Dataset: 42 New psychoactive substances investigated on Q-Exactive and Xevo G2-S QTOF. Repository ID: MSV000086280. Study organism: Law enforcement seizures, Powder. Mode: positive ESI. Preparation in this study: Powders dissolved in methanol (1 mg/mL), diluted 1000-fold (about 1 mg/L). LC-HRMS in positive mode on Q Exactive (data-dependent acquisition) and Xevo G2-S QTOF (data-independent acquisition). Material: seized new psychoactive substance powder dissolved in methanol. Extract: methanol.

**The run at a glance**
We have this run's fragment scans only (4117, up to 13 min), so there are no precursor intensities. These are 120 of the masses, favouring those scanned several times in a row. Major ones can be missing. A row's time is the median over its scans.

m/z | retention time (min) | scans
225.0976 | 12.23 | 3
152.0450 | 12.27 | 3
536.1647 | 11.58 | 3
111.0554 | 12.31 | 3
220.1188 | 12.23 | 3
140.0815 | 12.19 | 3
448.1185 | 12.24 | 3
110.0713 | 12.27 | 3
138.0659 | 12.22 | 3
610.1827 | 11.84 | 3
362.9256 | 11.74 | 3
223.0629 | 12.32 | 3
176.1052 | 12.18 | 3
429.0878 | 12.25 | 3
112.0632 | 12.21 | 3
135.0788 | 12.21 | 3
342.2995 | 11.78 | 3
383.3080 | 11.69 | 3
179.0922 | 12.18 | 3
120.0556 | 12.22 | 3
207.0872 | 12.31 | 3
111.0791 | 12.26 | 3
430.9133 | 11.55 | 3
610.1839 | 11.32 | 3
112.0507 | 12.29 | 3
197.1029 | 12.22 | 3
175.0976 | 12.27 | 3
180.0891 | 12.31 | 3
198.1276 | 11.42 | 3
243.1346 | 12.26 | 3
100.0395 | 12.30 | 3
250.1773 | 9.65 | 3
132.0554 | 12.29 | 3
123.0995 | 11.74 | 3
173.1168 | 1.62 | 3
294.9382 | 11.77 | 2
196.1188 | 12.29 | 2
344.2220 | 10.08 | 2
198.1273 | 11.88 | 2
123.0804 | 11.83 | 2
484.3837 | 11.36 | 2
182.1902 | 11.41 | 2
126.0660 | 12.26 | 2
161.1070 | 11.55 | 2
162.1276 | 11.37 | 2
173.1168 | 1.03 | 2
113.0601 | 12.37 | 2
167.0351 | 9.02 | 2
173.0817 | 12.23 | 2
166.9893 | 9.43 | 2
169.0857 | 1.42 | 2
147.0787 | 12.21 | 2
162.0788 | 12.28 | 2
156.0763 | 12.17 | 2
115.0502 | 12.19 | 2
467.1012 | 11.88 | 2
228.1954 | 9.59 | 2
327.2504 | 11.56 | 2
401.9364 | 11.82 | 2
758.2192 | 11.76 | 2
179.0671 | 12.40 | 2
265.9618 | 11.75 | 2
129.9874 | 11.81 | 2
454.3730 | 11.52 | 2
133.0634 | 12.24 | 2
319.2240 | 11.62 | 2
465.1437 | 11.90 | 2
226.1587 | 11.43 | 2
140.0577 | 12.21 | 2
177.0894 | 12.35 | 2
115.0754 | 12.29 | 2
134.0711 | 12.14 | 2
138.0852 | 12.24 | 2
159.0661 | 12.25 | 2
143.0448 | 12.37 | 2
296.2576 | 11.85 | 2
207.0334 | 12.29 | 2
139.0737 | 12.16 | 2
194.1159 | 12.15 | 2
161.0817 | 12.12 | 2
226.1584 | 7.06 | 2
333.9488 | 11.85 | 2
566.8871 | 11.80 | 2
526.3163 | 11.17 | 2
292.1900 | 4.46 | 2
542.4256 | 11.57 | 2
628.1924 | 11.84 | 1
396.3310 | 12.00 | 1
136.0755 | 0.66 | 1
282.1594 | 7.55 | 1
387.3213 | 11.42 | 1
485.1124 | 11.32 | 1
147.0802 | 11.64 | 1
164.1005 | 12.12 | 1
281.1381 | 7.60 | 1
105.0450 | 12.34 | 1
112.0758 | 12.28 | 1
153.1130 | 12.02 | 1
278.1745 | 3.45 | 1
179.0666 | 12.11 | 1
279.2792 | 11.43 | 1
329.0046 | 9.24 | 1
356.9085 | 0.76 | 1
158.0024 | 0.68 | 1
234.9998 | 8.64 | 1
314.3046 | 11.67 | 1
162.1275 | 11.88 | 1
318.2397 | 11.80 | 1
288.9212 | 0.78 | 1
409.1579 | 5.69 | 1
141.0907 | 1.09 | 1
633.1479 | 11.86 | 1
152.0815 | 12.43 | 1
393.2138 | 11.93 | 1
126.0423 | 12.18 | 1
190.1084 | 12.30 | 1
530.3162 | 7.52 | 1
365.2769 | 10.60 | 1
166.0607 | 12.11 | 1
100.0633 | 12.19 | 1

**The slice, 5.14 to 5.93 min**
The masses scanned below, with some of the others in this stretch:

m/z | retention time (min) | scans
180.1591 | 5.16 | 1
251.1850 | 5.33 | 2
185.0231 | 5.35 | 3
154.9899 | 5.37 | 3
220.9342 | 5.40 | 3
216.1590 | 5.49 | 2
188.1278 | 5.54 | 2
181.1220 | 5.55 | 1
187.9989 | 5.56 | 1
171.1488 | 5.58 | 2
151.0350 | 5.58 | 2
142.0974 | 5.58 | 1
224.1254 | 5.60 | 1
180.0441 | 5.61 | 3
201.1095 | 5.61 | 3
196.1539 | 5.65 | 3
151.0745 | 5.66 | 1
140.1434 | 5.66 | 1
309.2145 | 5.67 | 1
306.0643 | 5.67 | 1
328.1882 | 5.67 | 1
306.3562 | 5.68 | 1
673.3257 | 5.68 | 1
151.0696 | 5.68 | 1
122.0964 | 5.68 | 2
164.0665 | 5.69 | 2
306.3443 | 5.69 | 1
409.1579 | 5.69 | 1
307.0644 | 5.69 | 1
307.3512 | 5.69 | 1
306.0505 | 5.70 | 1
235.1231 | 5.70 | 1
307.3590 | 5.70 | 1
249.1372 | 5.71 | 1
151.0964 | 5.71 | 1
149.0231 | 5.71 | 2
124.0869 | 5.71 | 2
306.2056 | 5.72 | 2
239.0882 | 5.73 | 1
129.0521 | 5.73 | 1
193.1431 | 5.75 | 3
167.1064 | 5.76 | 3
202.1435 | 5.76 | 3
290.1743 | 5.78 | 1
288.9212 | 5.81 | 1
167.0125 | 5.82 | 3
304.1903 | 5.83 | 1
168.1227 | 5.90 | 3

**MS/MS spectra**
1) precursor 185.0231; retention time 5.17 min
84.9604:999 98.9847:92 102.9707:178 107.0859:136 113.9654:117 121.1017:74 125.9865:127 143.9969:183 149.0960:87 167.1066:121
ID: Reads as calcium adduct ion (CaC6H8N3Na+).

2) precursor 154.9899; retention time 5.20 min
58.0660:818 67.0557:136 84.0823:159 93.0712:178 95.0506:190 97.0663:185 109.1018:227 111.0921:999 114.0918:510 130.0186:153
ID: No formula scored well. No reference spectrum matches.

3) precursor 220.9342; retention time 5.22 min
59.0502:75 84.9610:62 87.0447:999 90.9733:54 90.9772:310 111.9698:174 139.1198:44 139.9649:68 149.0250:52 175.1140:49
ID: No formula scored well. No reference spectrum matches.

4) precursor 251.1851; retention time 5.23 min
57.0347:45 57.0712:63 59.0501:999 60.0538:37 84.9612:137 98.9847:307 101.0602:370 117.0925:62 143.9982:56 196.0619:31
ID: Best ion formula, uncertain: C12H27O5+. This spectrum alone may not be enough to confirm it.
Assigned peaks:
59.0501 C3H7O+
101.0602 C5H9O2+
Ranked candidates for C12H26O5 [M+H]+:
Tetrapropylene glycol, CC(O)COC(C)COC(C)COC(C)CO: 0.06
3-[3-[3-(3-hydroxypropoxy)propoxy]propoxy]propan-1-ol, OCCCOCCCOCCCOCCCO: 0.05
CC(O)COCC(C)OC(C)COCC(C)O: 0.03
not listed: 0.86

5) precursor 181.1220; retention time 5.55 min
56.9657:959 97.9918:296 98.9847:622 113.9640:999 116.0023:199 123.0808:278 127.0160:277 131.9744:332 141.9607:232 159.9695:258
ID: Ion C11H17O2+, likely [M+H]+ of C11H16O2; structure open. Much of the strong signal is not assigned to this ion.

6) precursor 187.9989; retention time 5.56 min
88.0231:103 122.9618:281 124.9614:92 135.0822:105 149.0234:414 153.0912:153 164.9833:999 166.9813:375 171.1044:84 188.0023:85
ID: Likely inorganic or metal-containing ion.

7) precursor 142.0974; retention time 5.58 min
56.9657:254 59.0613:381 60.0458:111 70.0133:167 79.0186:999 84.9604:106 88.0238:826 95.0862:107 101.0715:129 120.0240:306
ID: Best ion formula, uncertain: C6H12N3O+. This spectrum alone may not be enough to confirm it. Much of the strong signal is not assigned to this ion.

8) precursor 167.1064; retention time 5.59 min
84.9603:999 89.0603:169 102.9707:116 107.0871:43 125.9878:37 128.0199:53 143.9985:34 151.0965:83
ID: Best ion formula, uncertain: C10H15O2+. Much of the strong signal is not assigned to this ion.

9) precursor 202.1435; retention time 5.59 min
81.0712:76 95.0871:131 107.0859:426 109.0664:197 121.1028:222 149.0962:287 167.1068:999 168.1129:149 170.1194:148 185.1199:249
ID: Composition C10H20NO3+; not identified further. This scan alone may not settle the call.
Assigned peaks:
107.0859 C8H11+
149.0962 C10H13O+
167.1068 C10H15O2+

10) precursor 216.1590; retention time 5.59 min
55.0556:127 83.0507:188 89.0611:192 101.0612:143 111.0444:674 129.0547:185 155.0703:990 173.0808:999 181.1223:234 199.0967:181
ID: Ion C11H22NO3+, likely [M+NH4]+ of C11H18O3; structure open.

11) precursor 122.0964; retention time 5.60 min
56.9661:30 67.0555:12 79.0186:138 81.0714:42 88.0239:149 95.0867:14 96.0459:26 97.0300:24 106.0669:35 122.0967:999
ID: Composition C8H12N+; not identified further. This scan alone may not settle the call.

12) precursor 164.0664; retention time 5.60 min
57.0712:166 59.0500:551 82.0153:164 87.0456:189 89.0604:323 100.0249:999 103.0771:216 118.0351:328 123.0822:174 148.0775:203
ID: Reads as magnesium adduct ion (MgC6H10N3O+). This scan alone may not settle the call.

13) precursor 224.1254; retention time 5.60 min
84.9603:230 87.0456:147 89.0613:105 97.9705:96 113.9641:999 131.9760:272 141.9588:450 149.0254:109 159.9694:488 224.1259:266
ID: Likely inorganic or metal-containing ion.

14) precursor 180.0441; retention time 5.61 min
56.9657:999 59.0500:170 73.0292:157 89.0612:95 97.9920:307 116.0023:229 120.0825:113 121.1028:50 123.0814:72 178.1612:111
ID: Reads as calcium adduct ion (CaC6H10N3O+).

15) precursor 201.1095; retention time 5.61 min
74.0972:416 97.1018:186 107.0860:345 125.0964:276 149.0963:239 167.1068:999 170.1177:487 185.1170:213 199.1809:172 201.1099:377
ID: Best ion formula, uncertain: C8H18NaO4+. This ion alone may not settle the call. Much of the strong signal is not assigned to this ion.

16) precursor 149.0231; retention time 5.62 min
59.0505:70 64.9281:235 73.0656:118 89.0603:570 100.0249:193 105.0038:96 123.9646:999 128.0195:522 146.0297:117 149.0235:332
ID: Best ion formula, uncertain: C8H5O3+. Possibly formed in the source. Much of the strong signal is not assigned to this ion.

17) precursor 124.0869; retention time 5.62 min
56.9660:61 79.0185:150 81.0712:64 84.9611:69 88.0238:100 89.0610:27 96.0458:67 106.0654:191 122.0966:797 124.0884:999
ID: No formula scored well. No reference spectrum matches.

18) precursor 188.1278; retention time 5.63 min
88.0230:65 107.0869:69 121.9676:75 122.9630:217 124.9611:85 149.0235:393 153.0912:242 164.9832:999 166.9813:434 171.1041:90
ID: Ion C9H18NO3+, likely [M+NH4]+ of C9H14O3; structure open. Much of the strong signal is not assigned to this ion.

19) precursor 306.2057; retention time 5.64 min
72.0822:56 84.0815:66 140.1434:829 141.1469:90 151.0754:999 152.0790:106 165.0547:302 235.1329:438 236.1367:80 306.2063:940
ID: [M+H]+ of C18H27NO3; best candidate, uncertain: 1-(3,4-dimethoxyphenyl)-2-pyrrolidin-1-ylhexan-1-one, CCCCC(C(=O)c1ccc(OC)c(OC)c1)N1CCCC1.
Assigned peaks:
84.0815 C5H10N+
140.1434 C9H18N+
151.0754 C9H11O2+
165.0547 C9H9O3+
235.1329 C14H19O3+
306.2063 C18H28NO3+ precursor
Ranked candidates for C18H27NO3 [M+H]+:
1-(3,4-dimethoxyphenyl)-2-pyrrolidin-1-ylhexan-1-one, CCCCC(C(=O)c1ccc(OC)c(OC)c1)N1CCCC1: 0.64
COc1ccc(C(=O)C(CC(C)C)N2CCCC2)cc1OC (in silico): 0.03
not listed: 0.33

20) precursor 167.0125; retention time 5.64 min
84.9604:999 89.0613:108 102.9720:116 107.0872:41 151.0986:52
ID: Likely inorganic or metal-containing ion.

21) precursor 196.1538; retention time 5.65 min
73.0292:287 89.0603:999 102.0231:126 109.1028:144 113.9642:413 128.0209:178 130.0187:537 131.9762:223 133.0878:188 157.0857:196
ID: Ion C8H22NO4+, likely [M+NH4]+ of C8H18O4; structure open. Much of the strong signal is not assigned to this ion.

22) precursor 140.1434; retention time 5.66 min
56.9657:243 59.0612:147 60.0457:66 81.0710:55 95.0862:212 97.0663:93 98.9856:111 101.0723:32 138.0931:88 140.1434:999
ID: Composition C9H18N+; not identified further. This ion alone may not settle the call.

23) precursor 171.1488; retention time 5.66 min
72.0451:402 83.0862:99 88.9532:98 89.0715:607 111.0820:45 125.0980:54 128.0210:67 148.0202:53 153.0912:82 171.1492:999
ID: Ion C9H19N2O+, likely [M+H]+ of C9H18N2O; structure open.
Assigned peaks:
72.0451 C3H6NO+
83.0862 C6H11+
89.0715 C3H9N2O+
171.1492 C9H19N2O+ precursor
Ranked candidates for C9H18N2O [M+H]+:
3-Cyclohexyl-1,1-dimethylurea, CN(C)C(=O)NC1CCCCC1: 0.48
not listed: 0.52

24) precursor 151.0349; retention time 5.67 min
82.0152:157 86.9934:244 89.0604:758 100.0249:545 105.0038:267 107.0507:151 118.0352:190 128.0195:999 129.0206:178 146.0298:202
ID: Reads as magnesium adduct ion (MgC5H7N2O2+).

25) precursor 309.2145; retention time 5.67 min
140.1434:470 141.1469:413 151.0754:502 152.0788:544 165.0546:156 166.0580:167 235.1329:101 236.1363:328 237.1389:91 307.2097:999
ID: Small ions: 140.1434 C9H18N+. No formula scored well. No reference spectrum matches.

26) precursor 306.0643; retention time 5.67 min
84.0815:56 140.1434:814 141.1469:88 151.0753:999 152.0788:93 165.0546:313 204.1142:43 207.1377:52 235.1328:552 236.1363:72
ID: Small ions: 84.0815 C5H10N+. No formula scored well. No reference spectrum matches.

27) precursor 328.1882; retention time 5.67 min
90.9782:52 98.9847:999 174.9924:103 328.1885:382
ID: [M+Na]+ of C18H27NO3; best candidate, uncertain: 1-(3,4-dimethoxyphenyl)-2-pyrrolidin-1-ylhexan-1-one, CCCCC(C(=O)c1ccc(OC)c(OC)c1)N1CCCC1. This ion alone may not settle the call.

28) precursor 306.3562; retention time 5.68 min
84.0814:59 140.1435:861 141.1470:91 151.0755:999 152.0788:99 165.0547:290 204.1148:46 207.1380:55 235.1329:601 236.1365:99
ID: Small ions: 84.0814 C5H10N+. No formula scored well. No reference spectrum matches.

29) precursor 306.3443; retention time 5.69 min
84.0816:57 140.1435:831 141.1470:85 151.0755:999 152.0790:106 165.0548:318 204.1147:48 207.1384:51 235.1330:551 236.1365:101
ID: Small ions: 84.0816 C5H10N+. No formula scored well. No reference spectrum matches.

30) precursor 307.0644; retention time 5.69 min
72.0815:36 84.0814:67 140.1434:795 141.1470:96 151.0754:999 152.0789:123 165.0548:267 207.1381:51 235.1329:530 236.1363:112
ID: Small ions: 84.0814 C5H10N+. No formula scored well. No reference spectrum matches.

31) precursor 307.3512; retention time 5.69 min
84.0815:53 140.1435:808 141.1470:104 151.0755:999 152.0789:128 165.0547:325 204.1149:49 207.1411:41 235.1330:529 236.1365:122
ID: Small ions: 84.0815 C5H10N+. No formula scored well. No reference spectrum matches.

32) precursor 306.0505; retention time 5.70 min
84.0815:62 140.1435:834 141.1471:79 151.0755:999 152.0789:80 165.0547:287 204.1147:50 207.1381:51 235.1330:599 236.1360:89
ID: Small ions: 84.0815 C5H10N+. No formula scored well. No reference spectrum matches.

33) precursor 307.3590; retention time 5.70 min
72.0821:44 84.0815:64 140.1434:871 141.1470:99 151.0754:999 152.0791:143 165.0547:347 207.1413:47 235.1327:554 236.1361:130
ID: Small ions: 84.0815 C5H10N+. No formula scored well. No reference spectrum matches.

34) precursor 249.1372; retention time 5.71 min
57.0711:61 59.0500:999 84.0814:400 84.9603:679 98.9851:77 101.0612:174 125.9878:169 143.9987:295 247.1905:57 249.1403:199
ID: Small ions: 84.0814 C5H10N+, 59.0500 C3H7O+. Often a marker: 84.0814 (lysine or pipecolate immonium); isomers are possible. No formula scored well. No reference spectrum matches.

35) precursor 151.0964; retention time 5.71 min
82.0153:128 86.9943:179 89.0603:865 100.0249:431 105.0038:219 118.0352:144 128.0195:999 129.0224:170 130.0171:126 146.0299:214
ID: Composition C6H15O4+; not identified further. Much of the strong signal is not assigned to this ion.

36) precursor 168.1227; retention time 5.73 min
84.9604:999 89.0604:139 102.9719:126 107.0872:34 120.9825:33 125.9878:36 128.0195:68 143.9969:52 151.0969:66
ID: Composition C6H18NO4+; not identified further. Much of the strong signal is not assigned to this ion.

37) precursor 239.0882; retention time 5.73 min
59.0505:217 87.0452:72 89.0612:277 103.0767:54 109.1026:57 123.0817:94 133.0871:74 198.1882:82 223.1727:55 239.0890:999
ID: Best ion formula, uncertain: C10H16NaO5+. This ion alone may not settle the call.

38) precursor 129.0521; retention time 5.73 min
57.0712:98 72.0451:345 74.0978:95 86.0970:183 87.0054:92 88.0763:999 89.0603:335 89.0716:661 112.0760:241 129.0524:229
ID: Small ions: 89.0603 C4H9O2+, 72.0451 C3H6NO+. Often a marker: 89.0603 (polyethylene glycol unit); isomers are possible. No formula scored well. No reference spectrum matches.

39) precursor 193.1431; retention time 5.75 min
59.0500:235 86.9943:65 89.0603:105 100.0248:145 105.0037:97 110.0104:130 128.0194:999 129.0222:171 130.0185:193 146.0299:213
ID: Small ions: 89.0603 C4H9O2+, 59.0500 C3H7O+. No formula scored well. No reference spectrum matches.

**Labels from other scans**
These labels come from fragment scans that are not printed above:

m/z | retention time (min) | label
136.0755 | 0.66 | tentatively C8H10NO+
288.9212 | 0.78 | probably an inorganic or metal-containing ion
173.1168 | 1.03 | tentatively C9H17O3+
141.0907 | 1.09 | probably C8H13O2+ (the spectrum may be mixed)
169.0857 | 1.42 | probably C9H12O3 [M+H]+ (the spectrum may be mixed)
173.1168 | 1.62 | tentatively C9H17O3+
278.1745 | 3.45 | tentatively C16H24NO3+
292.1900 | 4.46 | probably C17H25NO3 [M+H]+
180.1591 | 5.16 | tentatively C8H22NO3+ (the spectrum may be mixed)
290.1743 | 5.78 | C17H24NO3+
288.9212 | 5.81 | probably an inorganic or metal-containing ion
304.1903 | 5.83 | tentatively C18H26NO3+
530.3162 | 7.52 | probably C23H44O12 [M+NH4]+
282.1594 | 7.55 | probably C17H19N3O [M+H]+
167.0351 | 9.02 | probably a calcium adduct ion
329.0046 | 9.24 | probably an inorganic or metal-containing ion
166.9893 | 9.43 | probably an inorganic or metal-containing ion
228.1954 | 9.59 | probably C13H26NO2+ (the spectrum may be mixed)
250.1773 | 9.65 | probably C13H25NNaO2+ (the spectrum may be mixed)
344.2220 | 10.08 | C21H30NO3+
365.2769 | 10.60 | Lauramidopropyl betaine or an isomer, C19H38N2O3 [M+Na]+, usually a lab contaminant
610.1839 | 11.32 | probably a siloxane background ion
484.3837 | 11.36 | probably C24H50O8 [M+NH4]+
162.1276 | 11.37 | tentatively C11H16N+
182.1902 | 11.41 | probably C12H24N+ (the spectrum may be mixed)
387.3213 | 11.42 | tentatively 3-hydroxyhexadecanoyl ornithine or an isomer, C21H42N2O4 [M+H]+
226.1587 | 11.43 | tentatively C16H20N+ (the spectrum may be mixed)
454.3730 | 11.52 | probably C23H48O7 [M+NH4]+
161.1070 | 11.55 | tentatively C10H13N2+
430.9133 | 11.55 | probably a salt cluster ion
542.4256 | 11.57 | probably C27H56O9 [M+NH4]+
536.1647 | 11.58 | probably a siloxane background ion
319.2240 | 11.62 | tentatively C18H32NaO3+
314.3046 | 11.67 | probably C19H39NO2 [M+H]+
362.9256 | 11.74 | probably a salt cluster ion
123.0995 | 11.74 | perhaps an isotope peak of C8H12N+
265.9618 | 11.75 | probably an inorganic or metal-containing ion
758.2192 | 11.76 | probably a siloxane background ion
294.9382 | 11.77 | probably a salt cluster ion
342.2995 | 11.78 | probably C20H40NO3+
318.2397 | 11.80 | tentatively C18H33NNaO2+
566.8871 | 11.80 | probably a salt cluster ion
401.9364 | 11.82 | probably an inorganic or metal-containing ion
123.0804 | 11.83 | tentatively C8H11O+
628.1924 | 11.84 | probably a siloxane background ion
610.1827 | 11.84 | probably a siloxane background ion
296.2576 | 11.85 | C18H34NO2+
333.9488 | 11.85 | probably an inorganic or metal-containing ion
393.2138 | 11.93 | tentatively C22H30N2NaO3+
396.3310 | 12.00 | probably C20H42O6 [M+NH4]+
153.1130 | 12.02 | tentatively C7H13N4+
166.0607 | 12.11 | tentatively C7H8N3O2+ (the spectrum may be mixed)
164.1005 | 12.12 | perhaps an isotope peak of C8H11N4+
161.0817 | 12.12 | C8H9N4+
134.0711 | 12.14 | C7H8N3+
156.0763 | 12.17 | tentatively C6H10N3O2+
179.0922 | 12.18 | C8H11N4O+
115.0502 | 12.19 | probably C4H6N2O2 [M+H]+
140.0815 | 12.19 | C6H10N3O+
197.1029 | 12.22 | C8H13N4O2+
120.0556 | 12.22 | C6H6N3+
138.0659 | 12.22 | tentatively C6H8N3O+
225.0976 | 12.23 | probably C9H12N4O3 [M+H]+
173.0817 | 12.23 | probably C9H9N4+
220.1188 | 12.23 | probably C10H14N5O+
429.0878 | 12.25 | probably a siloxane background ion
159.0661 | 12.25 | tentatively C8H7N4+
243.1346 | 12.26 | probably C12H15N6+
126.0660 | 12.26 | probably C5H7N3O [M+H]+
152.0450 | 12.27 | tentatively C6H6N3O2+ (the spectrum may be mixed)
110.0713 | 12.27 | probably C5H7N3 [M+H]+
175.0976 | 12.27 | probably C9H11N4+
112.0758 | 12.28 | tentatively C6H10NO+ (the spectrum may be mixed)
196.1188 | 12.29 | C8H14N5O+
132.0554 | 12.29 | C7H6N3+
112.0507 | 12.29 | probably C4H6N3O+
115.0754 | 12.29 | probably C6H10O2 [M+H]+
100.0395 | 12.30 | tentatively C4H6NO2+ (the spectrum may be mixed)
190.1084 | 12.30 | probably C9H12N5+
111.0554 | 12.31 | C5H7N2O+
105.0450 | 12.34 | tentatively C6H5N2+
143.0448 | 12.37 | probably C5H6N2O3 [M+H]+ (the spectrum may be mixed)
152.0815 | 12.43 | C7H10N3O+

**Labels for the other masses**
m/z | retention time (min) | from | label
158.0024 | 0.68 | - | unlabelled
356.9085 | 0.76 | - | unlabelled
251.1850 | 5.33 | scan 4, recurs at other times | tentatively C12H27O5+ (perhaps background, or a peak's tail)
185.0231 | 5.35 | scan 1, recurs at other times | probably a calcium adduct ion (perhaps background, or a peak's tail)
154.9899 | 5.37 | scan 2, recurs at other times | unlabelled (perhaps background, or a peak's tail)
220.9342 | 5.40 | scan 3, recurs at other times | unlabelled (perhaps background, or a peak's tail)
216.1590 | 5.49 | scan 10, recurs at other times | probably C11H18O3 [M+NH4]+ (perhaps background, or a peak's tail)
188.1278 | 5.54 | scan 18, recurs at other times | probably C9H14O3 [M+NH4]+ (the spectrum may be mixed) (perhaps background, or a peak's tail)
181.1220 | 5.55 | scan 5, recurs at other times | probably C11H16O2 [M+H]+ (the spectrum may be mixed) (perhaps background, or a peak's tail)
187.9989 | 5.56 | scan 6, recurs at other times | probably an inorganic or metal-containing ion (perhaps background, or a peak's tail)
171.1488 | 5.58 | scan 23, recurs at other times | probably C9H18N2O [M+H]+ (perhaps background, or a peak's tail)
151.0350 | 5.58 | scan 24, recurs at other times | probably a magnesium adduct ion (perhaps background, or a peak's tail)
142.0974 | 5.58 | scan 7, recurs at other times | tentatively C6H12N3O+ (the spectrum may be mixed) (perhaps background, or a peak's tail)
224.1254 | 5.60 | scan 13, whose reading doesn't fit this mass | unlabelled
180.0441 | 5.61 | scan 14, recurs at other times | probably a calcium adduct ion (perhaps background, or a peak's tail)
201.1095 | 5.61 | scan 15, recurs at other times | tentatively C8H18NaO4+ (the spectrum may be mixed) (perhaps background, or a peak's tail)
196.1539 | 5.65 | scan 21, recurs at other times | probably C8H18O4 [M+NH4]+ (the spectrum may be mixed) (perhaps background, or a peak's tail)
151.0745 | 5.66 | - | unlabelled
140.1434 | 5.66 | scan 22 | probably C9H18N+
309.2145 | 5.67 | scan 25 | unlabelled
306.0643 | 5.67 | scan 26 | unlabelled
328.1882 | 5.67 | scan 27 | tentatively 1-(3,4-dimethoxyphenyl)-2-pyrrolidin-1-ylhexan-1-one, C18H27NO3 [M+Na]+
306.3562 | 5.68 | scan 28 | unlabelled
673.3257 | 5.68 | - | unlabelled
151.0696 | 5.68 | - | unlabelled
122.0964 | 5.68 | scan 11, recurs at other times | probably C8H12N+ (perhaps background, or a peak's tail)
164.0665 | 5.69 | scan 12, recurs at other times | probably a magnesium adduct ion (perhaps background, or a peak's tail)
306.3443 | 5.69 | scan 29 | unlabelled
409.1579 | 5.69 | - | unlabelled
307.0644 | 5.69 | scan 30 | unlabelled
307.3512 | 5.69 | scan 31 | unlabelled
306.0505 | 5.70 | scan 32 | unlabelled
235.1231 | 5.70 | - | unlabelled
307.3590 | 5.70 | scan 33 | unlabelled
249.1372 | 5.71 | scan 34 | unlabelled
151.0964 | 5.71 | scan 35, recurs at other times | probably C6H15O4+ (the spectrum may be mixed) (perhaps background, or a peak's tail)
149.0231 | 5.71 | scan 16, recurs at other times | tentatively C8H5O3+ (the spectrum may be mixed) (perhaps background, or a peak's tail)
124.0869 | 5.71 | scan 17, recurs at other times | unlabelled (perhaps background, or a peak's tail)
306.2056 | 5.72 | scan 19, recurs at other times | tentatively 1-(3,4-dimethoxyphenyl)-2-pyrrolidin-1-ylhexan-1-one, C18H27NO3 [M+H]+ (perhaps background, or a peak's tail)
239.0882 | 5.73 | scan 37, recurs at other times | tentatively C10H16NaO5+ (perhaps background, or a peak's tail)
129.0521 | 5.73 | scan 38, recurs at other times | unlabelled (perhaps background, or a peak's tail)
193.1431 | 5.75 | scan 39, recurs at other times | unlabelled (perhaps background, or a peak's tail)
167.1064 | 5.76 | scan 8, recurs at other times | tentatively C10H15O2+ (the spectrum may be mixed) (perhaps background, or a peak's tail)
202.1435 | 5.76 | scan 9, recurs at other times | probably C10H20NO3+ (perhaps background, or a peak's tail)
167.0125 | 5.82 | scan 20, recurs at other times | probably an inorganic or metal-containing ion (perhaps background, or a peak's tail)
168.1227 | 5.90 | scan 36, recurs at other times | probably C6H18NO4+ (the spectrum may be mixed) (perhaps background, or a peak's tail)
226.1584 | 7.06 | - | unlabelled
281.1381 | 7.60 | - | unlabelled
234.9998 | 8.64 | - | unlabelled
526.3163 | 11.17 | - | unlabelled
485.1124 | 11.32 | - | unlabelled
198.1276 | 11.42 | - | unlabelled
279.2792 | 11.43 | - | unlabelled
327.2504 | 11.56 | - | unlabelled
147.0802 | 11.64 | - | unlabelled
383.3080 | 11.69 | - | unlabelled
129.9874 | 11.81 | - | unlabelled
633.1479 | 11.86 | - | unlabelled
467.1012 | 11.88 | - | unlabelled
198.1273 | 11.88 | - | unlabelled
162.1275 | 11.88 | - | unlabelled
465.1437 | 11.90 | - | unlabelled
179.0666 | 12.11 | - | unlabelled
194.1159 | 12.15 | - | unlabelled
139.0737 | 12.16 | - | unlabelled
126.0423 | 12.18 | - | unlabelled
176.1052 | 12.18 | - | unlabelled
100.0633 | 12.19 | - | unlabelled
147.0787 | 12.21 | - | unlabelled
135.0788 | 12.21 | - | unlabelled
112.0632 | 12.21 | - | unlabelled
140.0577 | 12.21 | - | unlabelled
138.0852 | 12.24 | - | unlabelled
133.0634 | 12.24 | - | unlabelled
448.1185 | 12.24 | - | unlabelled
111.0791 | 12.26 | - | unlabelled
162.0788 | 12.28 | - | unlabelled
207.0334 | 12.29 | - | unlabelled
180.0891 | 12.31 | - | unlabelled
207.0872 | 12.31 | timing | probably [M+H-H2O]+ of the molecule that gives 225.0976 (C9H12N4O3)
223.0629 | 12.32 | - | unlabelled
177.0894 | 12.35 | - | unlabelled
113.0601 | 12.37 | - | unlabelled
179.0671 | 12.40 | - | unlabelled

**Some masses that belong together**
- At 12.23 min, 2 masses probably come from one molecule, C9H12N4O3: 225.0976 [M+H]+ and 207.0872 [M+H-H2O]+.